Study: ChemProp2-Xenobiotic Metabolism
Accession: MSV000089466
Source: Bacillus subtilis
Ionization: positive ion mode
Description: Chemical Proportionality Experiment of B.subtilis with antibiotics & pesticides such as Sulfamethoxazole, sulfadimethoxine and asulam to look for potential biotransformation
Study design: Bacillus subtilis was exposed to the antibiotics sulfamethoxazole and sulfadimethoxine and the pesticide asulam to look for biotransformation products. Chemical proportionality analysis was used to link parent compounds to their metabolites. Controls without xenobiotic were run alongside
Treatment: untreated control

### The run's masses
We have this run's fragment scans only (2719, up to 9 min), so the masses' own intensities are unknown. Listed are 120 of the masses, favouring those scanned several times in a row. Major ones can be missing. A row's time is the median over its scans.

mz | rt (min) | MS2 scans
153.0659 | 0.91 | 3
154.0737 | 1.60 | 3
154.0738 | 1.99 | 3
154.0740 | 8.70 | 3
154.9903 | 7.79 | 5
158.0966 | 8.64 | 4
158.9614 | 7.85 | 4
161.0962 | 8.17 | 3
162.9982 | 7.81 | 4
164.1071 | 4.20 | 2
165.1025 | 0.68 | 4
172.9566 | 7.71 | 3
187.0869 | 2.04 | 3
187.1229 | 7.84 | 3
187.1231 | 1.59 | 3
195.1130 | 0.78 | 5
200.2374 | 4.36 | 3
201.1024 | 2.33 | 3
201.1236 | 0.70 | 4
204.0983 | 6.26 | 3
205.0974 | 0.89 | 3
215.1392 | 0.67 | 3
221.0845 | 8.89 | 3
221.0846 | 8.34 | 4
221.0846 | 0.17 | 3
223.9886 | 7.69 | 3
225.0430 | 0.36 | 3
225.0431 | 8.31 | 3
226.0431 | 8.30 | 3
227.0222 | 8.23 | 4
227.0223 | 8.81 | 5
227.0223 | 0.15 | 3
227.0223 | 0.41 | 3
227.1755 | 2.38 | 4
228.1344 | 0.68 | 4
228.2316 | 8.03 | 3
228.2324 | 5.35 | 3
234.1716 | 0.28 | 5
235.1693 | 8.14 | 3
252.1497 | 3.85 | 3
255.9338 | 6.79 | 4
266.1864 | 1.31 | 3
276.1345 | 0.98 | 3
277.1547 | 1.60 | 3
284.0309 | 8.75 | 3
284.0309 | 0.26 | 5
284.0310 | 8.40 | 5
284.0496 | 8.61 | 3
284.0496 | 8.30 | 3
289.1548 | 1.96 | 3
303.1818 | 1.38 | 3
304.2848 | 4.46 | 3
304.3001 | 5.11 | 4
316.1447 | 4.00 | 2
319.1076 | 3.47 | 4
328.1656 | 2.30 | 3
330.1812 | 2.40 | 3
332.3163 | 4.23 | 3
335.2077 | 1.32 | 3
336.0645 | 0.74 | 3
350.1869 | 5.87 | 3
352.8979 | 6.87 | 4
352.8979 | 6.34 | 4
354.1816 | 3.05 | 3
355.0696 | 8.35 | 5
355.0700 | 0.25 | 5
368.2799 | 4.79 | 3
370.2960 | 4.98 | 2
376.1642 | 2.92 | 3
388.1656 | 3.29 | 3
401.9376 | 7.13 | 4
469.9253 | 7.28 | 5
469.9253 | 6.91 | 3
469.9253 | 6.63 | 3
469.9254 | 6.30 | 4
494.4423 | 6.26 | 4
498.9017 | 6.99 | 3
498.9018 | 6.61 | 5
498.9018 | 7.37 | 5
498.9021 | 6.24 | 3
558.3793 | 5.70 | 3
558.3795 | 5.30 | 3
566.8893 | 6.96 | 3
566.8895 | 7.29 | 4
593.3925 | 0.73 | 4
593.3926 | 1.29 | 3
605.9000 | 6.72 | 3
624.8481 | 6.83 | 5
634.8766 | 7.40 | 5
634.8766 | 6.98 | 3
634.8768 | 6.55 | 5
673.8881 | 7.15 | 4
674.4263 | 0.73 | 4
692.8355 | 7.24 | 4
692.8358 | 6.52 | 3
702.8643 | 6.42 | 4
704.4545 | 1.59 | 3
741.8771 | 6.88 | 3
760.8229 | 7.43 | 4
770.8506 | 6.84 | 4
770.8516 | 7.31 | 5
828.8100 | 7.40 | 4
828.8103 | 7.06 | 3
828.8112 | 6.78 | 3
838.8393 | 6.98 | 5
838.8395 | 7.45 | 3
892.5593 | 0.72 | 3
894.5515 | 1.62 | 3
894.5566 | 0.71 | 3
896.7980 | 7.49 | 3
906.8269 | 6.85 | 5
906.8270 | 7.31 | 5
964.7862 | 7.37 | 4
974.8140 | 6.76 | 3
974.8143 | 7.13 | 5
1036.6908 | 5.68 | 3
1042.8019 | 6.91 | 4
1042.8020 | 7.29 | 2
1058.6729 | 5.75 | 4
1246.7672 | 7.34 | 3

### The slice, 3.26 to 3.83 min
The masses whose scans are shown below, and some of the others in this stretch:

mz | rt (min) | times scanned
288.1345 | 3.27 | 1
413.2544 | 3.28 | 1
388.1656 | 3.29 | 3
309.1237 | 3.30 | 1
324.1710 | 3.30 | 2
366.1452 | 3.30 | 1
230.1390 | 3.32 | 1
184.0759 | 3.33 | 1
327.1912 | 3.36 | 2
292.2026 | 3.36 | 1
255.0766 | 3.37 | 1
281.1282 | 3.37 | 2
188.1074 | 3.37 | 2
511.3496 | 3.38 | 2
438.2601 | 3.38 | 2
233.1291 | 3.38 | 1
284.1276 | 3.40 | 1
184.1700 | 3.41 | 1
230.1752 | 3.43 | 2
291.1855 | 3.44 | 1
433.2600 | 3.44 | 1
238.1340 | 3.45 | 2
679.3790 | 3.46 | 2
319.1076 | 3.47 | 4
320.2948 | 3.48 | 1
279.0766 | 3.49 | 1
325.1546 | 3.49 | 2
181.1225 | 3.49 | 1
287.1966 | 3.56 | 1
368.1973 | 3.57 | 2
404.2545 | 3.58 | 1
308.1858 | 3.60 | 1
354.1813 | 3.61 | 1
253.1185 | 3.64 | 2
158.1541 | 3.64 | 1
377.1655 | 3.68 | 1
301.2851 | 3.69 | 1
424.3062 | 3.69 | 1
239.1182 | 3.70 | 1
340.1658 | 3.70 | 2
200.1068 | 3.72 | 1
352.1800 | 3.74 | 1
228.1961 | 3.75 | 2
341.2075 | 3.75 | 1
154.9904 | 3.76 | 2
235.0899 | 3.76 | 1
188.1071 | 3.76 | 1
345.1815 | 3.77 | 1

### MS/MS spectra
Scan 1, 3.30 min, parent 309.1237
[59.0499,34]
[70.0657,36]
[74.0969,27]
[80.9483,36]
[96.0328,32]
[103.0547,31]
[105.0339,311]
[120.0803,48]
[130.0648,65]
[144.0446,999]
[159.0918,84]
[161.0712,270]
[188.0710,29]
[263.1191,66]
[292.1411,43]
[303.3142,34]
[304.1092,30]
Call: Ion C18H17N2O3+, likely [M+H]+ of C18H16N2O3; structure open. (p = 0.97).
Fragment ions: 105.0339 C7H5O+; 120.0803 C8H10N+; 130.0648 C9H8N+; 144.0446 C9H6NO+; 159.0918 C10H11N2+; 161.0712 C9H9N2O+; 263.1191 C17H15N2O+ (CH2O2 lost)
Structure candidates for C18H16N2O3 [M+H]+, most likely first: 10% N-Benzoyl-L-Tryptophan, O=C(NC(Cc1c[nH]c2ccccc12)C(=O)O)c1ccccc1; 5% 2-(1H-indole-2-carbonylamino)-3-phenylpropanoic acid, O=C(NC(Cc1ccccc1)C(=O)O)c1cc2ccccc2[nH]1; 85% not listed

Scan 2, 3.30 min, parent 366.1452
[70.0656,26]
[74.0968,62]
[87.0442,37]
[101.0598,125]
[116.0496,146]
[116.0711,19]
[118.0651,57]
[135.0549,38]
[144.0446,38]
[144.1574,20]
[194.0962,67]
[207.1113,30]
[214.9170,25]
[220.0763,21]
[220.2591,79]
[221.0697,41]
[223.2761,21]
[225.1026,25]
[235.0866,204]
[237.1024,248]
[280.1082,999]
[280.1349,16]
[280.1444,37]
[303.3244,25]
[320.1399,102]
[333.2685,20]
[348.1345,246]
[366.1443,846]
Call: Ion C20H20N3O4+, likely [M+H]+ of C20H19N3O4; structure open. (p = 0.88).
Fragment ions: 74.0968 C4H12N+; 101.0598 C5H9O2+; 116.0496 C8H6N+; 118.0651 C8H8N+; 194.0962 C14H12N+; 235.0866 C15H11N2O+; 237.1024 C15H13N2O+; 280.1082 C16H14N3O2+ (C4H6O2 lost); 320.1399 C19H18N3O2+ (CH2O2 lost); 348.1345 C20H18N3O3+ (H2O lost); 366.1443 C20H20N3O4+ (precursor)

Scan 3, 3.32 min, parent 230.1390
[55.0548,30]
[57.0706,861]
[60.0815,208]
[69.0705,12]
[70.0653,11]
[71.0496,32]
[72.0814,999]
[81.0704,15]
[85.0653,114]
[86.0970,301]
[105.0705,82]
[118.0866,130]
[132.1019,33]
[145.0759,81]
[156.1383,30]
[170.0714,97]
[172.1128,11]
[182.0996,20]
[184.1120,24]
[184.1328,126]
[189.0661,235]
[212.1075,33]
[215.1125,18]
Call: Ion C11H20NO4+, likely [M+H]+ of C11H19NO4; structure open. (p = 0.99).
Fragment ions: 57.0706 C4H9+; 60.0815 C3H10N+; 72.0814 C4H10N+; 85.0653 C5H9O+; 86.0970 C5H12N+; 105.0705 C8H9+; 118.0866 C5H12NO2+; 184.1328 C10H18NO2+ (CH2O2 lost)
Structure candidates for C11H19NO4 [M+H]+, most likely first: 13% CCC(C)C(=O)C(=O)NC(C(=O)O)C(C)C (in silico); 6% 3-methyl-2-[(4-methyl-2-oxopentanoyl)amino]butanoic acid, CC(C)CC(=O)C(=O)NC(C(=O)O)C(C)C (in silico); 81% not listed

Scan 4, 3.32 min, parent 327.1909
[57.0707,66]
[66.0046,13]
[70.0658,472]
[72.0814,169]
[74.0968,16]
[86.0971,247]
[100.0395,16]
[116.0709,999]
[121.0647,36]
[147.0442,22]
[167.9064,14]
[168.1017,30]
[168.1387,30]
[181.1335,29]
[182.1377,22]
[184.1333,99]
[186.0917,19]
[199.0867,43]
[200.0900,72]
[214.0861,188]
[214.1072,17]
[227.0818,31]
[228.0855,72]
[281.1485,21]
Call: Ion C16H27N2O5+, likely [M+H]+ of C16H26N2O5; structure open. (p = 0.98). Class: Carboxylic acids and derivatives.
Fragment ions: 57.0707 C4H9+; 70.0658 C4H8N+; 72.0814 C4H10N+; 86.0971 C5H12N+; 116.0709 C5H10NO2+; 184.1333 C10H18NO2+; 214.0861 C13H12NO2+
Structure candidates for C16H26N2O5 [M+H]+, most likely first: 7% CC(C)CC(=O)C(=O)NC(C(=O)N1CCCC1C(=O)O)C(C)C (in silico); 5% CCC(C)C(=O)C(=O)NC(C(=O)N1CCCC1C(=O)O)C(C)C (in silico); 88% not listed

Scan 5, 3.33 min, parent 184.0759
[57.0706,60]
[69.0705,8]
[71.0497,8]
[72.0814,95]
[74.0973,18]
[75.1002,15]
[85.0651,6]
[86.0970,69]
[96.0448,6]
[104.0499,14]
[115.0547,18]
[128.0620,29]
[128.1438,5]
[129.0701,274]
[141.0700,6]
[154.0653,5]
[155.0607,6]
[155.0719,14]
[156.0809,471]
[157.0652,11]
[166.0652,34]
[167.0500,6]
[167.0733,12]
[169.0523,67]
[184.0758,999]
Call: Composition C12H10NO+; not identified further. (p = 1.00).
Fragment ions: 129.0701 C10H9+ (C2HNO lost); 156.0809 C11H10N+ (CO lost); 166.0652 C12H8N+ (H2O lost); 169.0523 C11H7NO+•; 184.0758 C12H10NO+ (precursor)

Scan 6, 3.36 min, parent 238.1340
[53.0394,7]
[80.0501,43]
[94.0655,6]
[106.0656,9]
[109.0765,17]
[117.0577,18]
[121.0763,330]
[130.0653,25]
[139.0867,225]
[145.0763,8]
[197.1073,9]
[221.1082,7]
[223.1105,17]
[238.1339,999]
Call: Ion C15H16N3+, likely [M+H]+ of C15H15N3; structure open. (p = 1.00).
Fragment ions: 80.0501 C5H6N+; 109.0765 C6H9N2+; 121.0763 C7H9N2+; 130.0653 C9H8N+; 238.1339 C15H16N3+ (precursor)
Structure candidates for C15H15N3 [M+H]+, most likely first: 8% Cc1cnc(Cc2c[nH]c3ccccc23)c(C)n1 (in silico); 7% Cc1cnc(C)c(Cc2c[nH]c3ccccc23)n1 (in silico); 85% not listed

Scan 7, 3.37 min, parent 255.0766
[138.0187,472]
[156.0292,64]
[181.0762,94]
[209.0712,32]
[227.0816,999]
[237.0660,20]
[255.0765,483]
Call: Ion C14H11N2O3+, likely [M+H]+ of C14H10N2O3; structure open. (p = 0.95).
Fragment ions: 138.0187 C6H4NO3+; 181.0762 C12H9N2+ (C2H2O3 lost); 227.0816 C13H11N2O2+ (CO lost); 255.0765 C14H11N2O3+ (precursor)

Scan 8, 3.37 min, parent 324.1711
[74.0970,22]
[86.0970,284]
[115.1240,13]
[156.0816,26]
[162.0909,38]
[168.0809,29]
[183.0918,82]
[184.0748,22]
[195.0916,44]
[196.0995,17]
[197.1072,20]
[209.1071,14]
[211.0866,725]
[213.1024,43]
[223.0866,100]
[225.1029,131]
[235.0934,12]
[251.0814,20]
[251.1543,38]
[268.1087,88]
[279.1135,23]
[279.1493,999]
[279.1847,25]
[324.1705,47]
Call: Composition C19H22N3O2+; not identified further. (p = 0.99).
Fragment ions: 86.0970 C5H12N+; 183.0918 C12H11N2+; 195.0916 C13H11N2+; 211.0866 C13H11N2O+; 213.1024 C13H13N2O+; 223.0866 C14H11N2O+; 225.1029 C14H13N2O+ (C5H9NO lost); 268.1087 C15H14N3O2+ (C4H8 lost); 279.1493 C18H19N2O+ (CH3NO lost); 324.1705 C19H22N3O2+ (precursor)

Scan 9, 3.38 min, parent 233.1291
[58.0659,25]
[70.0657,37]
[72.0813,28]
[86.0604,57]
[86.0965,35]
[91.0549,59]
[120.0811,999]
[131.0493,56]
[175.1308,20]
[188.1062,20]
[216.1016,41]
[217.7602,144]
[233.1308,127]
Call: Ion C13H17N2O2+, likely [M+H]+ of C13H16N2O2; structure open. (p = 0.85). Class: Carboxylic acids and derivatives.
Fragment ions: 86.0604 C4H8NO+; 91.0549 C7H7+; 120.0811 C8H10N+; 131.0493 C9H7O+; 216.1016 C13H14NO2+ (NH3 lost); 233.1308 C13H17N2O2+ (precursor)
Structure candidates for C13H16N2O2 [M+H]+, most likely first: 9% NC(Cc1ccccc1)C(=O)N1CCCC1=O (in silico); 4% 3-benzyl-1,6-dimethylpiperazine-2,5-dione, CC1C(=O)NC(Cc2ccccc2)C(=O)N1C; 87% not listed

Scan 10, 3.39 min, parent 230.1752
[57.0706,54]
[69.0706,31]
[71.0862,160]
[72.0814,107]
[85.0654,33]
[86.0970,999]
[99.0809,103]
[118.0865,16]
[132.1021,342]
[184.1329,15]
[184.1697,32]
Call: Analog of Leu-C7:0 (CCCCCCC(=O)NC(CC(C)C)C(=O)O); mass difference -14.0157, -CH2. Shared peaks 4, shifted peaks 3. Ion C12H24NO3+, neutral C12H23NO3. Likely change: one CH2 fewer (demethylated form or lower homolog).
Fragment ions: 57.0706 C4H9+; 69.0706 C5H9+; 71.0862 C5H11+; 72.0814 C4H10N+; 86.0970 C5H12N+; 99.0809 C6H11O+; 118.0865 C5H12NO2+; 132.1021 C6H14NO2+ (C6H10O lost); 184.1697 C11H22NO+ (CH2O2 lost)

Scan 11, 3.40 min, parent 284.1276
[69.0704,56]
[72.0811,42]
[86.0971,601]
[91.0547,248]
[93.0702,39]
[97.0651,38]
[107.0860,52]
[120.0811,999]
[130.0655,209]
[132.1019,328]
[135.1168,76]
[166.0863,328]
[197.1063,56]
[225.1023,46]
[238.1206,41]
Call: Tentatively O=C(Cc1ccccc1)NC(Cc1ccccc1)C(=O)O (C17H17NO3, [M+H]+). (p = 0.68).
Fragment ions: 69.0704 C5H9+; 72.0811 C4H10N+; 86.0971 C5H12N+; 91.0547 C7H7+; 107.0860 C8H11+; 120.0811 C8H10N+; 130.0655 C9H8N+; 166.0863 C9H12NO2+
Structure candidates for C17H17NO3 [M+H]+, most likely first: 68% O=C(Cc1ccccc1)NC(Cc1ccccc1)C(=O)O; 32% not listed

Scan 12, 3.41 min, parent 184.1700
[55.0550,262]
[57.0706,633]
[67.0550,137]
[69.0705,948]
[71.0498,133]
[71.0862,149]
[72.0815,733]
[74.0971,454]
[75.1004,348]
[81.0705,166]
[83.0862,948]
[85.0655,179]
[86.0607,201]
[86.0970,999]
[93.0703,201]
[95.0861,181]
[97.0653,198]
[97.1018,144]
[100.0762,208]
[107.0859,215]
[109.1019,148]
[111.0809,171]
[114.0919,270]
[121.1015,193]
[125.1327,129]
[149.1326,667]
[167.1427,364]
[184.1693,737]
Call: Composition C11H22NO+; not identified further. (p = 0.99).
Fragment ions: 55.0550 C4H7+; 57.0706 C4H9+; 67.0550 C5H7+; 69.0705 C5H9+; 71.0498 C4H7O+; 71.0862 C5H11+; 72.0815 C4H10N+; 74.0971 C4H12N+; 81.0705 C6H9+; 83.0862 C6H11+; 85.0655 C5H9O+ (C6H13N lost); 86.0607 C4H8NO+ (C7H14 lost); 86.0970 C5H12N+ (C6H10O lost); 93.0703 C7H9+; 95.0861 C7H11+ (C4H11NO lost); 97.0653 C6H9O+ (C5H13N lost); 97.1018 C7H13+ (C4H9NO lost); 100.0762 C5H10NO+ (C6H12 lost); 107.0859 C8H11+; 109.1019 C8H13+ (C3H9NO lost); 111.0809 C7H11O+ (C4H11N lost); 114.0919 C6H12NO+ (C5H10 lost); 121.1015 C9H13+; 125.1327 C9H17+ (C2H5NO lost); 149.1326 C11H17+ (H2O + NH3 lost); 167.1427 C11H19O+ (NH3 lost); 184.1693 C11H22NO+ (precursor)
Structure candidates for C11H23NO2 [M+H-H2O]+, most likely first: 23% 3-hydroxyundecanamide, CCCCCCCCC(O)CC(N)=O; 77% not listed

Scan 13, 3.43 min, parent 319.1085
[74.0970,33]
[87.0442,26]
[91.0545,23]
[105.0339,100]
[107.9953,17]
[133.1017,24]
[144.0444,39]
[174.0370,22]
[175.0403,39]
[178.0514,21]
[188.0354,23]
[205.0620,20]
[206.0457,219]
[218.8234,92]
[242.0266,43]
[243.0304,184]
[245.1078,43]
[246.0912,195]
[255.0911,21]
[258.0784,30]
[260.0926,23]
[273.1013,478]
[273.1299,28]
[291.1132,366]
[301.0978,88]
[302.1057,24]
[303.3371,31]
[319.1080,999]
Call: Best ion formula, uncertain: C19H15N2O3+.

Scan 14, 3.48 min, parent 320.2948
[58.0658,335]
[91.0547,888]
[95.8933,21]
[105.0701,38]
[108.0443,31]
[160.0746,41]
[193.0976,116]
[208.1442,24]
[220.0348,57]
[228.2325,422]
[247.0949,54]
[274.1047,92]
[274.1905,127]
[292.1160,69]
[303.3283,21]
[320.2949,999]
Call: Likely benzyl-(12-hydroxydodecyl)-dimethylazanium, C[N+](C)(CCCCCCCCCCCCO)Cc1ccccc1 or a close isomer (C21H38NO, [M]+). (p = 0.74).
Fragment ions: 58.0658 C3H8N+; 91.0547 C7H7+; 105.0701 C8H9+; 228.2325 C14H30NO+ (C7H8 lost); 320.2949 C21H38NO+ (precursor)

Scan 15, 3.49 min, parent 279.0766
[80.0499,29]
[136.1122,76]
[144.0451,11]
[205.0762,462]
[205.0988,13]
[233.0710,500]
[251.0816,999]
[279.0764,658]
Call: Ion C16H11N2O3+, likely [M+H]+ of C16H10N2O3; structure open. (p = 0.98).
Fragment ions: 205.0762 C14H9N2+ (C2H2O3 lost); 233.0710 C15H9N2O+ (CH2O2 lost); 251.0816 C15H11N2O2+ (CO lost); 279.0764 C16H11N2O3+ (precursor)
Structure candidates for C16H10N2O3 [M+H]+, most likely first: 24% 1-(furan-3-yl)-9H-pyrido[3,4-b]indole-3-carboxylic acid, O=C(O)c1cc2c([nH]c3ccccc32)c(-c2ccoc2)n1; 23% Dehydroxymethylflazine, O=C(O)c1cc2c([nH]c3ccccc32)c(-c2ccco2)n1; 4% O=C(O)C(=O)c1c[nH]c2c1ccc1c3ccccc3[nH]c12; 3% 11-oxo-5,10-dihydroindolo[3,2-b]quinoline-9-carboxylic acid, O=C(O)c1cccc2c1[nH]c1c(=O)c3ccccc3[nH]c12; 46% not listed

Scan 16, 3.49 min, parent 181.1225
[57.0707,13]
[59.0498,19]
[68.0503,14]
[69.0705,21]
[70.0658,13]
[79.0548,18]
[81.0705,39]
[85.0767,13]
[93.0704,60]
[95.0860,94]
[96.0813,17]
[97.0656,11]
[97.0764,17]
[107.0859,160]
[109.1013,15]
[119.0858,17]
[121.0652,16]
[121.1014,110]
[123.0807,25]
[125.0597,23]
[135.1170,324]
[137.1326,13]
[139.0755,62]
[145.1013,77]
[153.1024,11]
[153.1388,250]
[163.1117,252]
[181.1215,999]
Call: Level 2: Dihydroactinidiolide | C11H16O2 | [M+H]+ | CC1(C)CCCC2(C)OC(=O)C=C12.
Fragment ions: 57.0707 C4H9+; 59.0498 C3H7O+; 69.0705 C5H9+; 79.0548 C6H7+; 81.0705 C6H9+; 93.0704 C7H9+ (C4H8O2 lost); 95.0860 C7H11+ (C4H6O2 lost); 97.0656 C6H9O+ (C5H8O lost); 107.0859 C8H11+ (C3H6O2 lost); 109.1013 C8H13+ (C3H4O2 lost); 119.0858 C9H11+ (C2H6O2 lost); 121.0652 C8H9O+ (C3H8O lost); 121.1014 C9H13+ (C2H4O2 lost); 123.0807 C8H11O+ (C3H6O lost); 125.0597 C7H9O2+ (C4H8 lost); 135.1170 C10H15+ (CH2O2 lost); 137.1326 C10H17+ (CO2 lost); 139.0755 C8H11O2+ (C3H6 lost); 145.1013 C11H13+ (2 H2O lost); 163.1117 C11H15O+ (H2O lost); 181.1215 C11H17O2+ (precursor)

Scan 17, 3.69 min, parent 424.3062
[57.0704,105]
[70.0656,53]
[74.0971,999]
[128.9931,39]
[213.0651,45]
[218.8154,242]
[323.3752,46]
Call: Best ion formula, uncertain: C24H42NO5+. (p = 0.86).
Fragment ions: 57.0704 C4H9+; 70.0656 C4H8N+; 74.0971 C4H12N+

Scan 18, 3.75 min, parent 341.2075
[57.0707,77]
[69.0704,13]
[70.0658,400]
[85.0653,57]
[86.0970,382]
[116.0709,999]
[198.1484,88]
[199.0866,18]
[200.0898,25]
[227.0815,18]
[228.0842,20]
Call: Ion C17H29N2O5+, likely [M+H]+ of C17H28N2O5; structure open. (p = 0.99). Class: Carboxylic acids and derivatives.
Fragment ions: 57.0707 C4H9+; 70.0658 C4H8N+; 85.0653 C5H9O+; 86.0970 C5H12N+; 116.0709 C5H10NO2+; 198.1484 C11H20NO2+
Structure candidates for C17H28N2O5 [M+H]+, most likely first: 8% CCC(C)C(=O)C(=O)NC(C(=O)N1CCCC1C(=O)O)C(C)CC (in silico); 3% CCC(C)C(NC(=O)C(=O)CC(C)C)C(=O)N1CCCC1C(=O)O (in silico); 89% not listed

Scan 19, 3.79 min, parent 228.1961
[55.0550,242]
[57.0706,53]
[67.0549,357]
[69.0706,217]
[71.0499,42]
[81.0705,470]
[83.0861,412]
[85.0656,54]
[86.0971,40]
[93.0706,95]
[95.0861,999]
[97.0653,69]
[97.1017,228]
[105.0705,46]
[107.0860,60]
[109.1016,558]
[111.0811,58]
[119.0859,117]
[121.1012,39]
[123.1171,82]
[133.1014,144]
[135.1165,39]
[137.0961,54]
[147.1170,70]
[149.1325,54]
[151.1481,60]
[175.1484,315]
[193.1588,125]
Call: Composition C13H26NO2+; not identified further. (p = 1.00).
Fragment ions: 55.0550 C4H7+; 57.0706 C4H9+; 67.0549 C5H7+; 69.0706 C5H9+; 71.0499 C4H7O+; 81.0705 C6H9+; 83.0861 C6H11+; 85.0656 C5H9O+; 86.0971 C5H12N+; 93.0706 C7H9+; 95.0861 C7H11+; 97.0653 C6H9O+; 97.1017 C7H13+; 105.0705 C8H9+; 107.0860 C8H11+; 109.1016 C8H13+; 111.0811 C7H11O+; 119.0859 C9H11+; 123.1171 C9H15+; 133.1014 C10H13+; 147.1170 C11H15+; 149.1325 C11H17+; 151.1481 C11H19+ (C2H7NO2 lost); 175.1484 C13H19+ (2 H2O + NH3 lost); 193.1588 C13H21O+ (H2O + NH3 lost)

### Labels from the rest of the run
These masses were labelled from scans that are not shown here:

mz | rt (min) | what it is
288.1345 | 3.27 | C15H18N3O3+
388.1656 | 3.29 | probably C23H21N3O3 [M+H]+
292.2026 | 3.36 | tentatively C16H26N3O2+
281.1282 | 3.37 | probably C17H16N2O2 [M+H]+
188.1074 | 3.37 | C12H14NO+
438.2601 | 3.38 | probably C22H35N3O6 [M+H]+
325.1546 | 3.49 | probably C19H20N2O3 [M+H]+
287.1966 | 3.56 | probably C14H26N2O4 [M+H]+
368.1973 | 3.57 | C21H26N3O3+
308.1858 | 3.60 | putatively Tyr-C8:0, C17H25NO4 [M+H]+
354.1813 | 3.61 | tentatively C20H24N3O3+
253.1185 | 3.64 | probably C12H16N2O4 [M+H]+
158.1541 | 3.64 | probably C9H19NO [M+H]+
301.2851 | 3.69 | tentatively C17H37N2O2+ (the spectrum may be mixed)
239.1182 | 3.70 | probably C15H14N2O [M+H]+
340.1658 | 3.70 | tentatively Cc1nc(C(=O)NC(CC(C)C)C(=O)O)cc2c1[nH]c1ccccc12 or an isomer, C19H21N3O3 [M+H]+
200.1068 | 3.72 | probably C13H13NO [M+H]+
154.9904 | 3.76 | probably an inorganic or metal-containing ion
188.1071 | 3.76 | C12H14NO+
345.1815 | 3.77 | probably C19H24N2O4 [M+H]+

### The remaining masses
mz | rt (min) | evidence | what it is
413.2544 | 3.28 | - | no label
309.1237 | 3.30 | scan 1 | probably C18H16N2O3 [M+H]+
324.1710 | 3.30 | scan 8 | C19H22N3O2+
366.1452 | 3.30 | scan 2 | probably C20H19N3O4 [M+H]+
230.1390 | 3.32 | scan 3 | probably C11H19NO4 [M+H]+
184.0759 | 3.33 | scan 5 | C12H10NO+
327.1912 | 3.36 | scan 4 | probably C16H26N2O5 [M+H]+
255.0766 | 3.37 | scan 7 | probably C14H10N2O3 [M+H]+
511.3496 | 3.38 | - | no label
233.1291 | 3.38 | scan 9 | probably C13H16N2O2 [M+H]+
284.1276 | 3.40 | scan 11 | tentatively O=C(Cc1ccccc1)NC(Cc1ccccc1)C(=O)O, C17H17NO3 [M+H]+
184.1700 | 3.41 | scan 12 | C11H22NO+
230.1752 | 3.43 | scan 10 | C12H24NO3+
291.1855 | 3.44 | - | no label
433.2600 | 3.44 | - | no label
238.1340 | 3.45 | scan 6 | probably C15H15N3 [M+H]+
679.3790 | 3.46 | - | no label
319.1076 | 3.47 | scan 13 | tentatively C19H15N2O3+
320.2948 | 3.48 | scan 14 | likely benzyl-(12-hydroxydodecyl)-dimethylazanium or an isomer, C21H38NO [M]+, usually a lab contaminant
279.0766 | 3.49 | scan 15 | probably C16H10N2O3 [M+H]+
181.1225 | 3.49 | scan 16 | putatively Dihydroactinidiolide, C11H16O2 [M+H]+
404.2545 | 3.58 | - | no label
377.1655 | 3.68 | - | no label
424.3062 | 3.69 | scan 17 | tentatively C24H42NO5+
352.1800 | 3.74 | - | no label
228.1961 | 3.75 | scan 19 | C13H26NO2+
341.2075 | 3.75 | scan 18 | probably C17H28N2O5 [M+H]+
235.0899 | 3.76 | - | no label